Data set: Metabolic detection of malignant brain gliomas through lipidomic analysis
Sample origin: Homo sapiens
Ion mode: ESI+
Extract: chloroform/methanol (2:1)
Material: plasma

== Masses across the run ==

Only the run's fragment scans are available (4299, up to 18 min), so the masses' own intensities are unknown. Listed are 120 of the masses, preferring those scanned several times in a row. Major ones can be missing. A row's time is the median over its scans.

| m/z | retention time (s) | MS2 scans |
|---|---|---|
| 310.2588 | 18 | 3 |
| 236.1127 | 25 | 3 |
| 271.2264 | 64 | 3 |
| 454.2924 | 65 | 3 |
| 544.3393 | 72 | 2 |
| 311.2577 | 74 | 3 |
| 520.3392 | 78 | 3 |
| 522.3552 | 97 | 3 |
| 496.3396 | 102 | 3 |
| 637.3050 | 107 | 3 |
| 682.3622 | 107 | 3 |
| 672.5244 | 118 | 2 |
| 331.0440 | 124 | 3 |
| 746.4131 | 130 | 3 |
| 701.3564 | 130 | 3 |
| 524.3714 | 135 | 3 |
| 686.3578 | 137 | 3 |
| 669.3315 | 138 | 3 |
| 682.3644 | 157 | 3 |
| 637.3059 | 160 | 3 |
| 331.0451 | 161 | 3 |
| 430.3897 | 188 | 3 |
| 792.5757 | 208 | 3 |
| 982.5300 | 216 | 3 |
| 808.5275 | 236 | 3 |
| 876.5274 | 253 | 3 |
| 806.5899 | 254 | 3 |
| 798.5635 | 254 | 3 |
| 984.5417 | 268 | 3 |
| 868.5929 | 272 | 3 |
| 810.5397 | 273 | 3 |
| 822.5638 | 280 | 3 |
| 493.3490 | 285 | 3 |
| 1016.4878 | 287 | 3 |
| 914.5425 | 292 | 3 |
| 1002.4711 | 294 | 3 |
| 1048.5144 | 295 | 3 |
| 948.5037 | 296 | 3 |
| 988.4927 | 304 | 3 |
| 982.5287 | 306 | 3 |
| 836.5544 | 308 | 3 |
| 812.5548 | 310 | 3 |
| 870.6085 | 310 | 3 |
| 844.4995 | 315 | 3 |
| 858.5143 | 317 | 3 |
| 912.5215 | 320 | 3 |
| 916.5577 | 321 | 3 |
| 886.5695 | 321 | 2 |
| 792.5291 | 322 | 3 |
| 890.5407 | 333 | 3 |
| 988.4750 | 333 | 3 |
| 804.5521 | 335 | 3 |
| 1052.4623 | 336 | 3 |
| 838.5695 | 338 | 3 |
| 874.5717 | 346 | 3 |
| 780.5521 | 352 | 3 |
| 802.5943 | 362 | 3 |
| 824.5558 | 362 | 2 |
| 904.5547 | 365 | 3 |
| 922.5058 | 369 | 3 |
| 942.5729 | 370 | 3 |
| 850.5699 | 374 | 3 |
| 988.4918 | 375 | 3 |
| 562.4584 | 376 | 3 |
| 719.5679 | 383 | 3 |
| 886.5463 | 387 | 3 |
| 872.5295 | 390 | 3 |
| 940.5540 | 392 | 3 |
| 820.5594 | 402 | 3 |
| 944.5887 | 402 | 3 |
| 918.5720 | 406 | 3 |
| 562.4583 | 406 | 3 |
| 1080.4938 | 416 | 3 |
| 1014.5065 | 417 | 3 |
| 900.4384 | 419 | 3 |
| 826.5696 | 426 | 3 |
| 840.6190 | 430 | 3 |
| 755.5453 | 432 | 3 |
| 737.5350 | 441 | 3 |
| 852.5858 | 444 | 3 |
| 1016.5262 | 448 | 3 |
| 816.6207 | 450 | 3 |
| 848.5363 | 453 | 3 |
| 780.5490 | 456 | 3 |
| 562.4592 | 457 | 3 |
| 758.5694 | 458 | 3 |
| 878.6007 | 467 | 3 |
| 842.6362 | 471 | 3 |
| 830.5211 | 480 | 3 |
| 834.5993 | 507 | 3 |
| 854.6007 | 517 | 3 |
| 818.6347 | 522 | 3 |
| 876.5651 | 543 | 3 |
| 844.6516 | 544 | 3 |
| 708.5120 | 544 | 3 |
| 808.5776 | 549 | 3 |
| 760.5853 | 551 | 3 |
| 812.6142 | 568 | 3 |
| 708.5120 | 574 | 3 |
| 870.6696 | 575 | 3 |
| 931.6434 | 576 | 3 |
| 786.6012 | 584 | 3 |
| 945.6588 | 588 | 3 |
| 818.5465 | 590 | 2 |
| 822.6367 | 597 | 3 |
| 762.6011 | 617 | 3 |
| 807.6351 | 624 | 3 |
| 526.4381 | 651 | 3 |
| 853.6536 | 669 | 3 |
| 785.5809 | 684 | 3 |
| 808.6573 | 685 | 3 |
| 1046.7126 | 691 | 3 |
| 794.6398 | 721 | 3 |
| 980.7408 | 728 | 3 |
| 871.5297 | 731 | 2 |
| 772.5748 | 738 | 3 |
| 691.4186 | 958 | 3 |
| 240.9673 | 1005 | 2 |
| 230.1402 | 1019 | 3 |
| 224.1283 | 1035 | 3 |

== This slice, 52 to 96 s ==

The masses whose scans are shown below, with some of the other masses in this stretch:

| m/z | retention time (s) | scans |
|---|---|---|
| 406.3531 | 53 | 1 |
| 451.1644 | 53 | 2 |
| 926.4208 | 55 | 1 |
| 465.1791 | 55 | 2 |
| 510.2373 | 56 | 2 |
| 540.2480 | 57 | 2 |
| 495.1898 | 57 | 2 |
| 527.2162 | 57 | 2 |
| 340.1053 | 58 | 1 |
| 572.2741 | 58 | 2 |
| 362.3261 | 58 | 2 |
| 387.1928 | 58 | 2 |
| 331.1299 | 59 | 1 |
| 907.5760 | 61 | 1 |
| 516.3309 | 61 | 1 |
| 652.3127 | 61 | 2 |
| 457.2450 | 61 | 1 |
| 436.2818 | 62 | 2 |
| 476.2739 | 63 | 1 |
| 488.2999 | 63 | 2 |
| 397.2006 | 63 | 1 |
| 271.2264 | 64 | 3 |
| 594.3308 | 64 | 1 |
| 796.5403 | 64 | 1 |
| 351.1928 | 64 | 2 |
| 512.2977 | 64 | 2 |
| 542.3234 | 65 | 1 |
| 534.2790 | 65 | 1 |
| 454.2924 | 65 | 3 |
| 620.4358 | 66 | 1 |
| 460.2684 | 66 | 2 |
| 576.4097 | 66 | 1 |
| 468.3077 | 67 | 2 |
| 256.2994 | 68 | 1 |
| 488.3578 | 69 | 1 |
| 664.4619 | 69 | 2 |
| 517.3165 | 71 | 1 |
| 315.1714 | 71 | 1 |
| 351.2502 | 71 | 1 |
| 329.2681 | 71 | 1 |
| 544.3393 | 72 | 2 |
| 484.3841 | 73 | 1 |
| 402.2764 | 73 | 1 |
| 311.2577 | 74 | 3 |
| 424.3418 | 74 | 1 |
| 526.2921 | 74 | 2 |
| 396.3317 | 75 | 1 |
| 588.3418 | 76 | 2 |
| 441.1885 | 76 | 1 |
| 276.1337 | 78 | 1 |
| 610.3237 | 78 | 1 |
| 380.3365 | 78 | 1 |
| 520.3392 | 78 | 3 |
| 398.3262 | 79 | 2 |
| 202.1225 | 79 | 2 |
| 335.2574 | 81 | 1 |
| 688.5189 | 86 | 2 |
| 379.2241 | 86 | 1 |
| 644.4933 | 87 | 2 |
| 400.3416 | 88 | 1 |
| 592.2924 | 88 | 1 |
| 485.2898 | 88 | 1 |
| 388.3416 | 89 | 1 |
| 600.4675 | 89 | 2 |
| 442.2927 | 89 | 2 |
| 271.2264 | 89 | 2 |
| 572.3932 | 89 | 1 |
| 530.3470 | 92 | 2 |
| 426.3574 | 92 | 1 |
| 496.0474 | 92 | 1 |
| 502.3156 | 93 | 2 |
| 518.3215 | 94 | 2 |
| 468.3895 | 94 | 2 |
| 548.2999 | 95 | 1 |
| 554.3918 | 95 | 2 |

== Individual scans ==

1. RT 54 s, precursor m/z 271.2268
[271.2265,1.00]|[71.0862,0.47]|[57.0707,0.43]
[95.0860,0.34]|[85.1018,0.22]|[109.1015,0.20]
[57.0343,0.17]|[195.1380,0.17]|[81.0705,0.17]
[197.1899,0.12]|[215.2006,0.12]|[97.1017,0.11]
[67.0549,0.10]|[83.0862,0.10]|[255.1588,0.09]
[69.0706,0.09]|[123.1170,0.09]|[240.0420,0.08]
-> A weak lead: MG 13:0, C16H32O4, [M+H-H2O]+.
Assigned peaks:
- 57.0343 C3H5O+
- 57.0707 C4H9+
- 67.0549 C5H7+
- 69.0706 C5H9+
- 71.0862 C5H11+
- 81.0705 C6H9+
- 83.0862 C6H11+
- 85.1018 C6H13+
- 95.0860 C7H11+
- 97.1017 C7H13+
- 109.1015 C8H13+
- 123.1170 C9H15+
- 197.1899 C13H25O+ (C3H6O2 lost)
- 215.2006 C13H27O2+ (C3H4O lost)
- 271.2265 precursor

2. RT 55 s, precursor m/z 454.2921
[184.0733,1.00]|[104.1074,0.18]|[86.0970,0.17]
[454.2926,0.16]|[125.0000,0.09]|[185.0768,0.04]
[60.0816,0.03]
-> Lipid: LPC 13:0 (C21H44NO7P, [M+H]+).
Assigned peaks:
- 86.0970 C5H12N+
- 104.1074 C5H14NO+
- 125.0000 C2H6O4P+
- 454.2926 precursor

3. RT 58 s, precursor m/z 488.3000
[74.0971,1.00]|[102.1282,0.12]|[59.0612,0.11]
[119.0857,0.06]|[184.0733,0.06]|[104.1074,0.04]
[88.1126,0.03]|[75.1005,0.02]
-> By mass alone: 119.0857 C9H11+, 102.1282 C6H16N+, 74.0971 C4H12N+, 59.0612 C2H7N2+.

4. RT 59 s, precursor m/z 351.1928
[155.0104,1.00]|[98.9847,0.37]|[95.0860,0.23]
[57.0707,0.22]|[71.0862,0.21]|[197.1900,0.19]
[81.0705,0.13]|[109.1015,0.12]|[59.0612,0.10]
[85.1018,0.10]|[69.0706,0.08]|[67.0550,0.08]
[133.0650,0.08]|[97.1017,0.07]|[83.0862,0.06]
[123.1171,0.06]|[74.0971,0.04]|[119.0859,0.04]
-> A weak lead: LPA 13:0, C16H33O7P, [M+H-H2O]+.
Assigned peaks:
- 57.0707 C4H9+
- 67.0550 C5H7+
- 69.0706 C5H9+
- 71.0862 C5H11+
- 81.0705 C6H9+
- 83.0862 C6H11+
- 85.1018 C6H13+
- 95.0860 C7H11+
- 97.1017 C7H13+
- 98.9847 H4O4P+
- 109.1015 C8H13+
- 119.0859 C9H11+
- 123.1171 C9H15+
- 133.0650 C9H9O+
- 155.0104 C3H8O5P+
- 197.1900 C13H25O+

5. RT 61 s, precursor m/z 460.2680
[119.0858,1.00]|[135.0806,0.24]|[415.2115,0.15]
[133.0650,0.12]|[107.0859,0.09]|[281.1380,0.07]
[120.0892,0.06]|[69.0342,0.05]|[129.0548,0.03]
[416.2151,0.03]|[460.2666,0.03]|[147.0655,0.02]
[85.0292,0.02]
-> Precursor loses C2H7N to 415.2115. By mass alone: 119.0858 C9H11+, 107.0859 C8H11+.

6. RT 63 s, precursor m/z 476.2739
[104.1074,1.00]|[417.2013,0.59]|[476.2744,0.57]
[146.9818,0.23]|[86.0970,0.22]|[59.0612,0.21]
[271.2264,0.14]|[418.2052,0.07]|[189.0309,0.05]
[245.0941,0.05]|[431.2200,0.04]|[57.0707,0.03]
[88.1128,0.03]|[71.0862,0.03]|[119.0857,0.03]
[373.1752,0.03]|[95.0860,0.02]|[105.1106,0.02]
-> Comes out with scan 2, and the two masses fit one molecule, C21H44NO7P, as [M+H]+ there and [M+Na]+ here. So this ion is probably C21H44NNaO7P+.
Assigned peaks:
- 86.0970 C5H12N+
- 104.1074 C5H14NO+
- 146.9818 C2H5NaO4P+
- 271.2264 C16H31O3+
- 417.2013 C18H35NaO7P+ (C3H9N lost)
- 431.2200 C19H37NaO7P+ (C2H7N lost)
- 476.2744 precursor

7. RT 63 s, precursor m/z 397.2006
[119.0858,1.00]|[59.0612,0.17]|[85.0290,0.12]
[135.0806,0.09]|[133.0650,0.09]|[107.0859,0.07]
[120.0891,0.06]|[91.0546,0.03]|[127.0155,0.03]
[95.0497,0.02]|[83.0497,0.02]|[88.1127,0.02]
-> Ion formula C24H29O5+; adduct and structure open.
Ranked candidates for C24H30O6 [M+H-H2O]+:
- Dimethyldibenzylidene sorbitol, Cc1ccc(C2OC3COC(c4ccc(C)c(C)c4)OC3C(C(O)CO)O2)cc1C, p=0.21
- Cc1ccc(C)c(C2OC3COC(c4cc(C)ccc4C)OC3C(C(O)CO)O2)c1, p=0.07
- other, p=0.72
Assigned peaks:
- 85.0290 C4H5O2+
- 107.0859 C8H11+
- 119.0858 C9H11+
- 133.0650 C9H9O+
- 135.0806 C9H11O+

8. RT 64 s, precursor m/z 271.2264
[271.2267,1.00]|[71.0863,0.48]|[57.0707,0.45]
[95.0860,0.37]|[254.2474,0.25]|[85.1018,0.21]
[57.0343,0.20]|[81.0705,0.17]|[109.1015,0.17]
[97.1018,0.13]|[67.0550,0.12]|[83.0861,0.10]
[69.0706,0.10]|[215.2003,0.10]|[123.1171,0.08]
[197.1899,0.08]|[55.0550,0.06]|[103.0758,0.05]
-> A weak lead: MG 13:0, C16H32O4, [M+H-H2O]+.
Assigned peaks:
- 55.0550 C4H7+
- 57.0343 C3H5O+
- 57.0707 C4H9+
- 67.0550 C5H7+
- 69.0706 C5H9+
- 71.0863 C5H11+
- 81.0705 C6H9+
- 83.0861 C6H11+
- 85.1018 C6H13+
- 95.0860 C7H11+
- 97.1018 C7H13+
- 103.0758 C5H11O2+
- 109.1015 C8H13+
- 123.1171 C9H15+
- 197.1899 C13H25O+ (C3H6O2 lost)
- 215.2003 C13H27O2+ (C3H4O lost)
- 271.2267 precursor

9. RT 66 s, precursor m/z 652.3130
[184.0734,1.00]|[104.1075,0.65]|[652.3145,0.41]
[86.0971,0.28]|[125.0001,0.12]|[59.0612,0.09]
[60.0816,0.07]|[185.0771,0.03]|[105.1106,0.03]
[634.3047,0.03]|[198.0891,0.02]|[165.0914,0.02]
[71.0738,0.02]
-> By mass alone: 104.1075 C5H14NO+, 86.0971 C5H12N+, 60.0816 C3H10N+, 59.0612 C2H7N2+. Possible markers: 104.1075 (choline).

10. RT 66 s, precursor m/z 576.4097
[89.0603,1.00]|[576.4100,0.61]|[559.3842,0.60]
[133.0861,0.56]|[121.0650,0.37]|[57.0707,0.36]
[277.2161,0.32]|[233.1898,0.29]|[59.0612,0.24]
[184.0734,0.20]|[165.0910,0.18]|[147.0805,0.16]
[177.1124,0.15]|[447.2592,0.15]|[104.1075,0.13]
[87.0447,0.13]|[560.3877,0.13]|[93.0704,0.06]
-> Ion formula C30H58NO9+; adduct and structure open.
Assigned peaks:
- 57.0707 C4H9+
- 87.0447 C4H7O2+
- 89.0603 C4H9O2+
- 93.0704 C7H9+
- 121.0650 C8H9O+
- 133.0861 C6H13O3+
- 147.0805 C10H11O+
- 165.0910 C10H13O2+
- 177.1124 C8H17O4+
- 233.1898 C16H25O+
- 277.2161 C18H29O2+
- 447.2592 C22H39O9+
- 559.3842 C30H55O9+ (NH3 lost)
- 576.4100 precursor

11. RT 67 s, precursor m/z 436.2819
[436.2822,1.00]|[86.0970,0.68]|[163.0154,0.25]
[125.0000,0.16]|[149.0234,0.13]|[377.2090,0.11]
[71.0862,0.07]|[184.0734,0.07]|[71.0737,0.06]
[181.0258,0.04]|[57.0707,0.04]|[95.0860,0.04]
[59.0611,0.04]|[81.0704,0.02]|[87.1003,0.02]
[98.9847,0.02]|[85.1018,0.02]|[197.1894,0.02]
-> Ion formula probably C21H43NO6P+. This ion alone may not settle the call.
Assigned peaks:
- 57.0707 C4H9+
- 71.0862 C5H11+
- 86.0970 C5H12N+
- 95.0860 C7H11+
- 125.0000 C2H6O4P+
- 149.0234 C8H5O3+
- 163.0154 C5H8O4P+
- 181.0258 C5H10O5P+
- 377.2090 C18H34O6P+ (C3H9N lost)
- 436.2822 precursor

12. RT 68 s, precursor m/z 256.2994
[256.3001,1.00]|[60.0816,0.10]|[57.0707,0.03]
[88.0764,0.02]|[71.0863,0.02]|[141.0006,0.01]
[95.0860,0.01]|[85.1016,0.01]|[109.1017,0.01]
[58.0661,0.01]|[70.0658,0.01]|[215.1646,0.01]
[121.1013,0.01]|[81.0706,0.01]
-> Ion formula C17H38N+; adduct and structure open. Likely class: Organonitrogen compounds.
Assigned peaks:
- 57.0707 C4H9+
- 58.0661 C3H8N+
- 60.0816 C3H10N+
- 71.0863 C5H11+
- 85.1016 C6H13+
- 256.3001 precursor

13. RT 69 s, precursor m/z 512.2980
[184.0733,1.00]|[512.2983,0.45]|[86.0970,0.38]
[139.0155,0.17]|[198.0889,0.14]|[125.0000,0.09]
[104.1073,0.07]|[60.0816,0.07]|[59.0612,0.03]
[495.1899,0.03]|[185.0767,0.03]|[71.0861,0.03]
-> A weak lead: PC 15:0;O, C23H46NO9P, [M+H]+.
Assigned peaks:
- 60.0816 C3H10N+
- 86.0970 C5H12N+
- 104.1073 C5H14NO+
- 125.0000 C2H6O4P+
- 139.0155 C3H8O4P+
- 198.0889 C6H17NO4P+
- 512.2983 precursor

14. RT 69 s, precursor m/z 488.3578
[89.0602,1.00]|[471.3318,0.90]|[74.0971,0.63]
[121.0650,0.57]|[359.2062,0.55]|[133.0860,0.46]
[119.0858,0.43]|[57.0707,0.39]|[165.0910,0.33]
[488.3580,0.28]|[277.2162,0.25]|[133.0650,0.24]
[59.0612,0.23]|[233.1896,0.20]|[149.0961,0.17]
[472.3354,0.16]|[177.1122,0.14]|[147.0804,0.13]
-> Ion formula C26H50NO7+; adduct and structure open. Likely class: Benzene and substituted derivatives.
Assigned peaks:
- 57.0707 C4H9+
- 119.0858 C9H11+
- 121.0650 C8H9O+
- 133.0650 C9H9O+
- 147.0804 C10H11O+
- 149.0961 C10H13O+
- 165.0910 C10H13O2+
- 233.1896 C16H25O+
- 359.2062 C18H31O7+
- 471.3318 C26H47O7+ (NH3 lost)
- 488.3580 precursor

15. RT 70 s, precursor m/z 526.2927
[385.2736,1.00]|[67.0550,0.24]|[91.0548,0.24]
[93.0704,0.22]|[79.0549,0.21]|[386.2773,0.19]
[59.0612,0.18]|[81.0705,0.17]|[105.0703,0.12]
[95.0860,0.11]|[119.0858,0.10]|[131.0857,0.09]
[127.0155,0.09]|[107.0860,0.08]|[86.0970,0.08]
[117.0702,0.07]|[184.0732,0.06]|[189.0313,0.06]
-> Ion formula C27H45NO7P+; adduct and structure open. Likely class: Glycerophospholipids.
Assigned peaks:
- 67.0550 C5H7+
- 79.0549 C6H7+
- 81.0705 C6H9+
- 86.0970 C5H12N+
- 91.0548 C7H7+
- 93.0704 C7H9+
- 95.0860 C7H11+
- 105.0703 C8H9+
- 107.0860 C8H11+
- 117.0702 C9H9+
- 119.0858 C9H11+
- 127.0155 C2H8O4P+
- 131.0857 C10H11+
- 189.0313 C7H10O4P+

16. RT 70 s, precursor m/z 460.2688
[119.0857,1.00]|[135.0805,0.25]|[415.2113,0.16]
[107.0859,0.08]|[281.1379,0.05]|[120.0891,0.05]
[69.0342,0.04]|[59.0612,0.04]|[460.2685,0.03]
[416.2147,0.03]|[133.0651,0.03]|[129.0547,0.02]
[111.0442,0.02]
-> Precursor loses C2H7N to 415.2113. By mass alone: 119.0857 C9H11+, 107.0859 C8H11+. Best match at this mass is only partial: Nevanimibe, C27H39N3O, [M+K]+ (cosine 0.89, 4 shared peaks).

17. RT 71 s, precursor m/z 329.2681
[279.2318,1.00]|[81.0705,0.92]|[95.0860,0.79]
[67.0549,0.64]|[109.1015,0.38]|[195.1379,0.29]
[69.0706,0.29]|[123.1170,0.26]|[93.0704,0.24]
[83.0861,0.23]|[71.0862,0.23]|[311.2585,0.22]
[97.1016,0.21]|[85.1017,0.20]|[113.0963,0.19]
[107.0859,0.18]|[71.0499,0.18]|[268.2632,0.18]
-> C19H37O4+; most likely C19H36O4 as [M+H]+. No structure assigned.
Assigned peaks:
- 67.0549 C5H7+
- 69.0706 C5H9+
- 71.0499 C4H7O+
- 71.0862 C5H11+
- 81.0705 C6H9+
- 83.0861 C6H11+
- 85.1017 C6H13+
- 93.0704 C7H9+
- 95.0860 C7H11+
- 97.1016 C7H13+
- 107.0859 C8H11+
- 109.1015 C8H13+
- 113.0963 C7H13O+
- 123.1170 C9H15+
- 279.2318 C18H31O2+
- 311.2585 C19H35O3+ (H2O lost)

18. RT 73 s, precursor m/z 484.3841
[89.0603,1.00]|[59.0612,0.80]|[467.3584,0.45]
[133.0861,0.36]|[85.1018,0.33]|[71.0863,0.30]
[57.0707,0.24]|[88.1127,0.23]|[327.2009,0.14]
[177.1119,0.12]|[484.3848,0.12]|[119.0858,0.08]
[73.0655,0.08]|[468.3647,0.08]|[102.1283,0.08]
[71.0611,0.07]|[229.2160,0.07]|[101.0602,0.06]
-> Ion formula C24H54NO8+; adduct and structure open. Likely class: Organooxygen compounds.
Assigned peaks:
- 57.0707 C4H9+
- 71.0863 C5H11+
- 73.0655 C4H9O+
- 85.1018 C6H13+
- 89.0603 C4H9O2+
- 101.0602 C5H9O2+
- 119.0858 C9H11+
- 133.0861 C6H13O3+
- 177.1119 C8H17O4+
- 229.2160 C14H29O2+
- 327.2009 C14H31O8+
- 467.3584 C24H51O8+ (NH3 lost)
- 484.3848 precursor

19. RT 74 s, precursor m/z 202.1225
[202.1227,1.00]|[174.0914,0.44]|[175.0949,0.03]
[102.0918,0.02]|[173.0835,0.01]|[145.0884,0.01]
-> [M+H]+ of C13H15NO; best candidate, uncertain: 6-ethoxy-2,4-dimethylquinoline, CCOc1ccc2nc(C)cc(C)c2c1.
Ranked candidates for C13H15NO [M+H]+:
- 6-ethoxy-2,4-dimethylquinoline, CCOc1ccc2nc(C)cc(C)c2c1, p=0.66
- other, p=0.34
Assigned peaks:
- 102.0918 C5H12NO+
- 174.0914 C11H12NO+ (C2H4 lost)
- 202.1227 precursor

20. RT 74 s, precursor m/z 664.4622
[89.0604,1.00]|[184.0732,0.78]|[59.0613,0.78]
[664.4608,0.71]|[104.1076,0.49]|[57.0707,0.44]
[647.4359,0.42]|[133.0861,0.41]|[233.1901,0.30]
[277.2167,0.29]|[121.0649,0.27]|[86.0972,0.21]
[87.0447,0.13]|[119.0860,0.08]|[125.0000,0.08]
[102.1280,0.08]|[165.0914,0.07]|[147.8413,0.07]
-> Precursor loses NH3 to 647.4359. By mass alone: 119.0860 C9H11+, 104.1076 C5H14NO+, 102.1280 C6H16N+, 89.0604 C4H9O2+, 87.0447 C4H7O2+, 86.0972 C5H12N+, 59.0613 C2H7N2+, 57.0707 C4H9+. Possible markers: 104.1076 (choline), 89.0604 (polyethylene glycol unit).

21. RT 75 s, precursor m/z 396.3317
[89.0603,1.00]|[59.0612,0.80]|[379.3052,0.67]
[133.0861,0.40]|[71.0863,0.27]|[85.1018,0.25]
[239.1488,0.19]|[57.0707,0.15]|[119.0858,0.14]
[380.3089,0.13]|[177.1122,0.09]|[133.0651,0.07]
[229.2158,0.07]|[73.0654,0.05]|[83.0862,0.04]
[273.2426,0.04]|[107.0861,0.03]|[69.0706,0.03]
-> C20H46NO6+; most likely C20H42O6 as [M+NH4]+. No structure assigned. Likely class: Organooxygen compounds.
Ranked candidates for C20H42O6 [M+NH4]+:
- 2-[2-[2-[2-(2-decoxyethoxy)ethoxy]ethoxy]ethoxy]ethanol, CCCCCCCCCCOCCOCCOCCOCCOCCO, p=0.52
- CCCCC(C)CCCCOCCOCCOCCOCCOCCO, p=0.06
- CCCCCCC(C)CCOCCOCCOCCOCCOCCO, p=0.05
- CC(C)CCCCCCCOCCOCCOCCOCCOCCO, p=0.04
- CCCCCC(C)CCCOCCOCCOCCOCCOCCO, p=0.04
- other, p=0.29
Assigned peaks:
- 57.0707 C4H9+
- 71.0863 C5H11+
- 73.0654 C4H9O+
- 83.0862 C6H11+
- 85.1018 C6H13+
- 89.0603 C4H9O2+
- 119.0858 C9H11+
- 133.0651 C9H9O+
- 133.0861 C6H13O3+
- 177.1122 C8H17O4+
- 239.1488 C10H23O6+
- 379.3052 C20H43O6+ (NH3 lost)

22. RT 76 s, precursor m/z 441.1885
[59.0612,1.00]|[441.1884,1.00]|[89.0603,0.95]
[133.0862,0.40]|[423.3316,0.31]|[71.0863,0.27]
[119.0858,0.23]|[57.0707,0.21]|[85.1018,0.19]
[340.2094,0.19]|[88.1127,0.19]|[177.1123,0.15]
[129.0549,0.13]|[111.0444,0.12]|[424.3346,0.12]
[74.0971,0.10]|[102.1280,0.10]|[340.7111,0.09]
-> By mass alone: 119.0858 C9H11+, 102.1280 C6H16N+, 89.0603 C4H9O2+, 88.1127 C5H14N+, 85.1018 C6H13+, 74.0971 C4H12N+, 71.0863 C5H11+, 59.0612 C2H7N2+, 57.0707 C4H9+. Possible markers: 89.0603 (polyethylene glycol unit).

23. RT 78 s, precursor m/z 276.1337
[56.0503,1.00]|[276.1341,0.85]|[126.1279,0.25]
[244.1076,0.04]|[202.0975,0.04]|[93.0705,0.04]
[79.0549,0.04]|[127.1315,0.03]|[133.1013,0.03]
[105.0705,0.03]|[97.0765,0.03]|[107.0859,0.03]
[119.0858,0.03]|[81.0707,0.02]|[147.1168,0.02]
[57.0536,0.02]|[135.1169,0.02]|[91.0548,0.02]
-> Ion formula probably C14H18N3O3+.
Assigned peaks:
- 56.0503 C3H6N+
- 202.0975 C11H12N3O+ (C3H6O2 lost)
- 244.1076 C13H14N3O2+ (CH4O lost)
- 276.1341 precursor

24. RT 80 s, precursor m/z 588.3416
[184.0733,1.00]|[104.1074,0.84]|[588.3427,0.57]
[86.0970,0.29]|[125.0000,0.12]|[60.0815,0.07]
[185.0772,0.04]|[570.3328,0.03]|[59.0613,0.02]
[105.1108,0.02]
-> By mass alone: 104.1074 C5H14NO+, 86.0970 C5H12N+, 60.0815 C3H10N+. Possible markers: 104.1074 (choline).

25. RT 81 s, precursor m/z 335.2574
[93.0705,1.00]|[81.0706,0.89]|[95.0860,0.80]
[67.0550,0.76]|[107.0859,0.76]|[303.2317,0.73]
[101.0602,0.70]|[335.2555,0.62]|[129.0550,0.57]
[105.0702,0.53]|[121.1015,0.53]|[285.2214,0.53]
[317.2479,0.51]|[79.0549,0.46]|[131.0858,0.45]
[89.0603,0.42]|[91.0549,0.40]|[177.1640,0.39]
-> Ion formula C19H36NaO3+; adduct and structure open. This ion alone may not settle the call.
Assigned peaks:
- 67.0550 C5H7+
- 79.0549 C6H7+
- 81.0706 C6H9+
- 91.0549 C7H7+
- 93.0705 C7H9+
- 95.0860 C7H11+
- 101.0602 C5H9O2+
- 105.0702 C8H9+
- 107.0859 C8H11+
- 121.1015 C9H13+
- 129.0550 C6H9O3+
- 131.0858 C10H11+
- 177.1640 C13H21+
- 303.2317 C18H32NaO2+ (CH4O lost)
- 317.2479 C19H34NaO2+ (H2O lost)
- 335.2555 precursor

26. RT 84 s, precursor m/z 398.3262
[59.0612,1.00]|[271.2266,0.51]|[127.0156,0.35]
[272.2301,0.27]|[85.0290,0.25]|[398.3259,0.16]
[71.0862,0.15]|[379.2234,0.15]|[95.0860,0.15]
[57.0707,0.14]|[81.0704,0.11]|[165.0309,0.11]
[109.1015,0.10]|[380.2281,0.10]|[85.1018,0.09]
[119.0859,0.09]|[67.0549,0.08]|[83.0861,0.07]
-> Ion formula C23H44NO4+; adduct and structure open. This scan alone may not settle the call. Some main peaks are unassigned, so the spectrum may be mixed.

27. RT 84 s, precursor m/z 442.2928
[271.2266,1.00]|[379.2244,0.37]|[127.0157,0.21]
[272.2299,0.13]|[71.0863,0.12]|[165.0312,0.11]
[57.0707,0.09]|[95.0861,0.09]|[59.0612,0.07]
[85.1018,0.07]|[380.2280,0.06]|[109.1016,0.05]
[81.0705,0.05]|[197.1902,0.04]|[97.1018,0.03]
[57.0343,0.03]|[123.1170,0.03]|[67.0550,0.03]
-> C20H45NO7P+; most likely C20H41O7P as [M+NH4]+. No structure assigned. Likely class: Glycerophospholipids.
Ranked candidates for C20H41O7P [M+NH4]+:
- CCCCCCCCCCCCC(=O)OCC(O)COP(=O)(OCC)OCC (in silico), p=0.16
- other, p=0.84
Assigned peaks:
- 57.0707 C4H9+
- 71.0863 C5H11+
- 81.0705 C6H9+
- 85.1018 C6H13+
- 95.0861 C7H11+
- 109.1016 C8H13+
- 127.0157 C2H8O4P+
- 165.0312 C5H10O4P+
- 271.2266 C16H31O3+
- 379.2244 C18H36O6P+

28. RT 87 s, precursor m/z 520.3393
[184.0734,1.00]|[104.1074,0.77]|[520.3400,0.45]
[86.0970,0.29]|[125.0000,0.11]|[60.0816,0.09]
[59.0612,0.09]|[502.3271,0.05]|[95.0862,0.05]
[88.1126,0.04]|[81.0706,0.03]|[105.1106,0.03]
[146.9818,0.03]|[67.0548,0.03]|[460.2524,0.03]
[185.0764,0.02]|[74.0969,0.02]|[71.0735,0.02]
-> C26H51NO7P+; most likely C26H50NO7P as [M+H]+. No structure assigned. Likely class: Glycerophospholipids.
Assigned peaks:
- 60.0816 C3H10N+
- 86.0970 C5H12N+
- 88.1126 C5H14N+
- 95.0862 C7H11+
- 104.1074 C5H14NO+
- 125.0000 C2H6O4P+
- 520.3400 precursor

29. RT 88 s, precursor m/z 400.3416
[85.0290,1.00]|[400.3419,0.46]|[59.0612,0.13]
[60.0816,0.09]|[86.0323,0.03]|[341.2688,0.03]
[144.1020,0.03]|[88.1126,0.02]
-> Ion formula C23H46NO4+; adduct and structure open.
Assigned peaks:
- 60.0816 C3H10N+
- 85.0290 C4H5O2+
- 400.3419 precursor

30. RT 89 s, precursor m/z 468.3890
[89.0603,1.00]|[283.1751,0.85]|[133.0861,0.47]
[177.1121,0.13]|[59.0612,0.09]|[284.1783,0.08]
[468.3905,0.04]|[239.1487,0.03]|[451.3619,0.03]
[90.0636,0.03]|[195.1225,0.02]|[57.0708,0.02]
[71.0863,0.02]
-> C24H54NO7+; most likely C24H50O7 as [M+NH4]+. No structure assigned. Likely class: Organooxygen compounds.
Ranked candidates for C24H50O7 [M+NH4]+:
- Hexaethylene glycol monododecyl ether, CCCCCCCCCCCCOCCOCCOCCOCCOCCOCCO, p=0.18
- CCCCCCCCCCC(C)OCCOCCOCCOCCOCCOCCO (in silico), p=0.05
- CC(C)CC(C)CC(CC(C)C)OCCOCCOCCOCCOCCOCCO, p=0.04
- other, p=0.73
Assigned peaks:
- 283.1751 C12H27O7+
- 468.3905 precursor

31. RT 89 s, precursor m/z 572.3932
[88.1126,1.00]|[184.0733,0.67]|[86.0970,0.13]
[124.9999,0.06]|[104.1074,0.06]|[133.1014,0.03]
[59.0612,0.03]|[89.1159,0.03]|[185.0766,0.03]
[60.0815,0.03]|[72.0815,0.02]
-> By mass alone: 104.1074 C5H14NO+, 88.1126 C5H14N+, 86.0970 C5H12N+.

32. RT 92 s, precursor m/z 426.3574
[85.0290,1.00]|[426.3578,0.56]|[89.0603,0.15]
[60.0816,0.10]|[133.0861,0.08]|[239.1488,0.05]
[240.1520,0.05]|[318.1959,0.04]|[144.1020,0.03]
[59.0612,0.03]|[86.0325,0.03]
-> [M+H]+ of CAR 18:1, C25H47NO4 (rule-based lipid annotation).
Assigned peaks:
- 60.0816 C3H10N+
- 85.0290 C4H5O2+
- 426.3578 precursor

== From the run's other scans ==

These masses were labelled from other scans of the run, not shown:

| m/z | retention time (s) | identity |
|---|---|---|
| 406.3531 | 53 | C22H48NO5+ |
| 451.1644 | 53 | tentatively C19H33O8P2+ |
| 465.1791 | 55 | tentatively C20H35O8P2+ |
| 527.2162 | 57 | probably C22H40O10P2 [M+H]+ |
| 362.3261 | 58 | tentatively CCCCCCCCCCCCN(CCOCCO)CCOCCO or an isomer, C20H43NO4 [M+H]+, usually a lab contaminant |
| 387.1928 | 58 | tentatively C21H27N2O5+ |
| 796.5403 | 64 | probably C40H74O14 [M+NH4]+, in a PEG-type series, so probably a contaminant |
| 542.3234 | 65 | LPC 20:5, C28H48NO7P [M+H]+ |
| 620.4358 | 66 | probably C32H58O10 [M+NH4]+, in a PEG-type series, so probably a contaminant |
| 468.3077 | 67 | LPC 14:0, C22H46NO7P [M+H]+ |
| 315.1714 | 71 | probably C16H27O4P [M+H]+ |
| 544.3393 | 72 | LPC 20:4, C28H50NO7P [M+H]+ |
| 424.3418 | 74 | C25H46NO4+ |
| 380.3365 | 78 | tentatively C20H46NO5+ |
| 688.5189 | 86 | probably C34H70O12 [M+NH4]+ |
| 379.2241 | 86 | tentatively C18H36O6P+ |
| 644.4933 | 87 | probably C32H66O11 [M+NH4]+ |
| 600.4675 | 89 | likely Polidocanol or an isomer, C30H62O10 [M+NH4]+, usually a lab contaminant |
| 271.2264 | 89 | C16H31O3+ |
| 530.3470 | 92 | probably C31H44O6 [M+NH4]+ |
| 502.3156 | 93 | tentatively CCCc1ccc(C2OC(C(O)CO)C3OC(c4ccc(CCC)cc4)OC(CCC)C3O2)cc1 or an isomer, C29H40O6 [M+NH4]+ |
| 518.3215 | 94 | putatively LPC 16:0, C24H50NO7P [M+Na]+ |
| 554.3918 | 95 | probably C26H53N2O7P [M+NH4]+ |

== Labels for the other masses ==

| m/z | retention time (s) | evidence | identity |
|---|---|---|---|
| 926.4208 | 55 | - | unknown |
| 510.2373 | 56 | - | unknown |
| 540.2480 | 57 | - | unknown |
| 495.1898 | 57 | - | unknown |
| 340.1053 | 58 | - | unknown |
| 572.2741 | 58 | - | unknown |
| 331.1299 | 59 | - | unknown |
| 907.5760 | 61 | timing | probably [2M+H]+ of the molecule that gives 454.2924 (LPC 13:0) |
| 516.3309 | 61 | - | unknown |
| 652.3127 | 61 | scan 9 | unknown |
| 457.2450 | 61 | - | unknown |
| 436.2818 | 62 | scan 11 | tentatively C21H43NO6P+ |
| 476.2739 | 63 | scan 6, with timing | probably [M+Na]+ of the molecule that gives 454.2924 (LPC 13:0) |
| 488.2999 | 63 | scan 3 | unknown |
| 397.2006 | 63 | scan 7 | C24H29O5+ |
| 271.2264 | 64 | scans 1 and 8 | tentatively MG 13:0, C16H32O4 [M+H-H2O]+, often an added standard |
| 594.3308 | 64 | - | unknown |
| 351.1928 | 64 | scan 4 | tentatively LPA 13:0, C16H33O7P [M+H-H2O]+ |
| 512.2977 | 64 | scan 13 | tentatively PC 15:0;O, C23H46NO9P [M+H]+ |
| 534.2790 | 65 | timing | probably [M+Na]+ of the molecule that gives 512.2977 (tentatively PC 15:0;O) |
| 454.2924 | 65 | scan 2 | LPC 13:0, C21H44NO7P [M+H]+ |
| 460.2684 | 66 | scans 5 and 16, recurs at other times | unknown (perhaps background, or a peak's tail) |
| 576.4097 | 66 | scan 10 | C30H58NO9+, in a PEG-type series, so probably a contaminant |
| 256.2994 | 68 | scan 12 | C17H38N+ |
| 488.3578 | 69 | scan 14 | C26H50NO7+ |
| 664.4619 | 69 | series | probably a PEG-type polymer or detergent, in a series 44.026 Da apart in neutral mass |
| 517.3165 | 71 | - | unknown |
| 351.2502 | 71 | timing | probably [M+Na]+ of the molecule that gives 329.2681 (C19H36O4) |
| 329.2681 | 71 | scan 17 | probably C19H36O4 [M+H]+ |
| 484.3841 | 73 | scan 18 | C24H54NO8+ |
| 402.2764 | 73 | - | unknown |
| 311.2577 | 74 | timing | probably [M+H-H2O]+ of the molecule that gives 329.2681 (C19H36O4) |
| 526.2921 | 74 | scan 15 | C27H45NO7P+ |
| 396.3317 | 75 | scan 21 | probably C20H42O6 [M+NH4]+ |
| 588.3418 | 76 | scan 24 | unknown |
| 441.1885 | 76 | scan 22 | unknown |
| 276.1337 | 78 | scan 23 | tentatively C14H18N3O3+ |
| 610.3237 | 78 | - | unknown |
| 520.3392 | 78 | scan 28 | probably C26H50NO7P [M+H]+ |
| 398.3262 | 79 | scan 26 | probably C23H44NO4+ (the spectrum may be mixed) |
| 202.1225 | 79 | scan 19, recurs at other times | tentatively 6-ethoxy-2,4-dimethylquinoline, C13H15NO [M+H]+ (perhaps background, or a peak's tail) |
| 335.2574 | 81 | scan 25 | probably C19H36NaO3+ |
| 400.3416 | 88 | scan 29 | C23H46NO4+ |
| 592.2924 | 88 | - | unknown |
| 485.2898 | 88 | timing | probably [M+H]+ of the molecule that gives 502.3156 (C29H40O6) |
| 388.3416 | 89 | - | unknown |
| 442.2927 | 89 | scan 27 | probably C20H41O7P [M+NH4]+ |
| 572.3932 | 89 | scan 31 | unknown |
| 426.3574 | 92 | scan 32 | CAR 18:1, C25H47NO4 [M+H]+ |
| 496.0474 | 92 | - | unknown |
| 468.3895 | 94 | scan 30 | probably C24H50O7 [M+NH4]+ |
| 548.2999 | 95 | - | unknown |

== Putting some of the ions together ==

- At 64 s, 2 masses probably come from one molecule, tentatively PC 15:0;O (C23H46NO9P): 512.2977 [M+H]+ and 534.2790 [M+Na]+.
- At 65 s, 3 masses probably come from one molecule, LPC 13:0 (C21H44NO7P): 454.2924 [M+H]+, 476.2739 [M+Na]+ and 907.5760 [2M+H]+.
- At 71 s, 3 masses probably come from one molecule, C19H36O4: 329.2681 [M+H]+, 351.2502 [M+Na]+ and 311.2577 [M+H-H2O]+.
- At 93 s, 2 masses probably come from one molecule, tentatively CCCc1ccc(C2OC(C(O)CO)C3OC(c4ccc(CCC)cc4)OC(CCC)C3O2)cc1 or an isomer (C29H40O6): 502.3156 [M+NH4]+ and 485.2898 [M+H]+.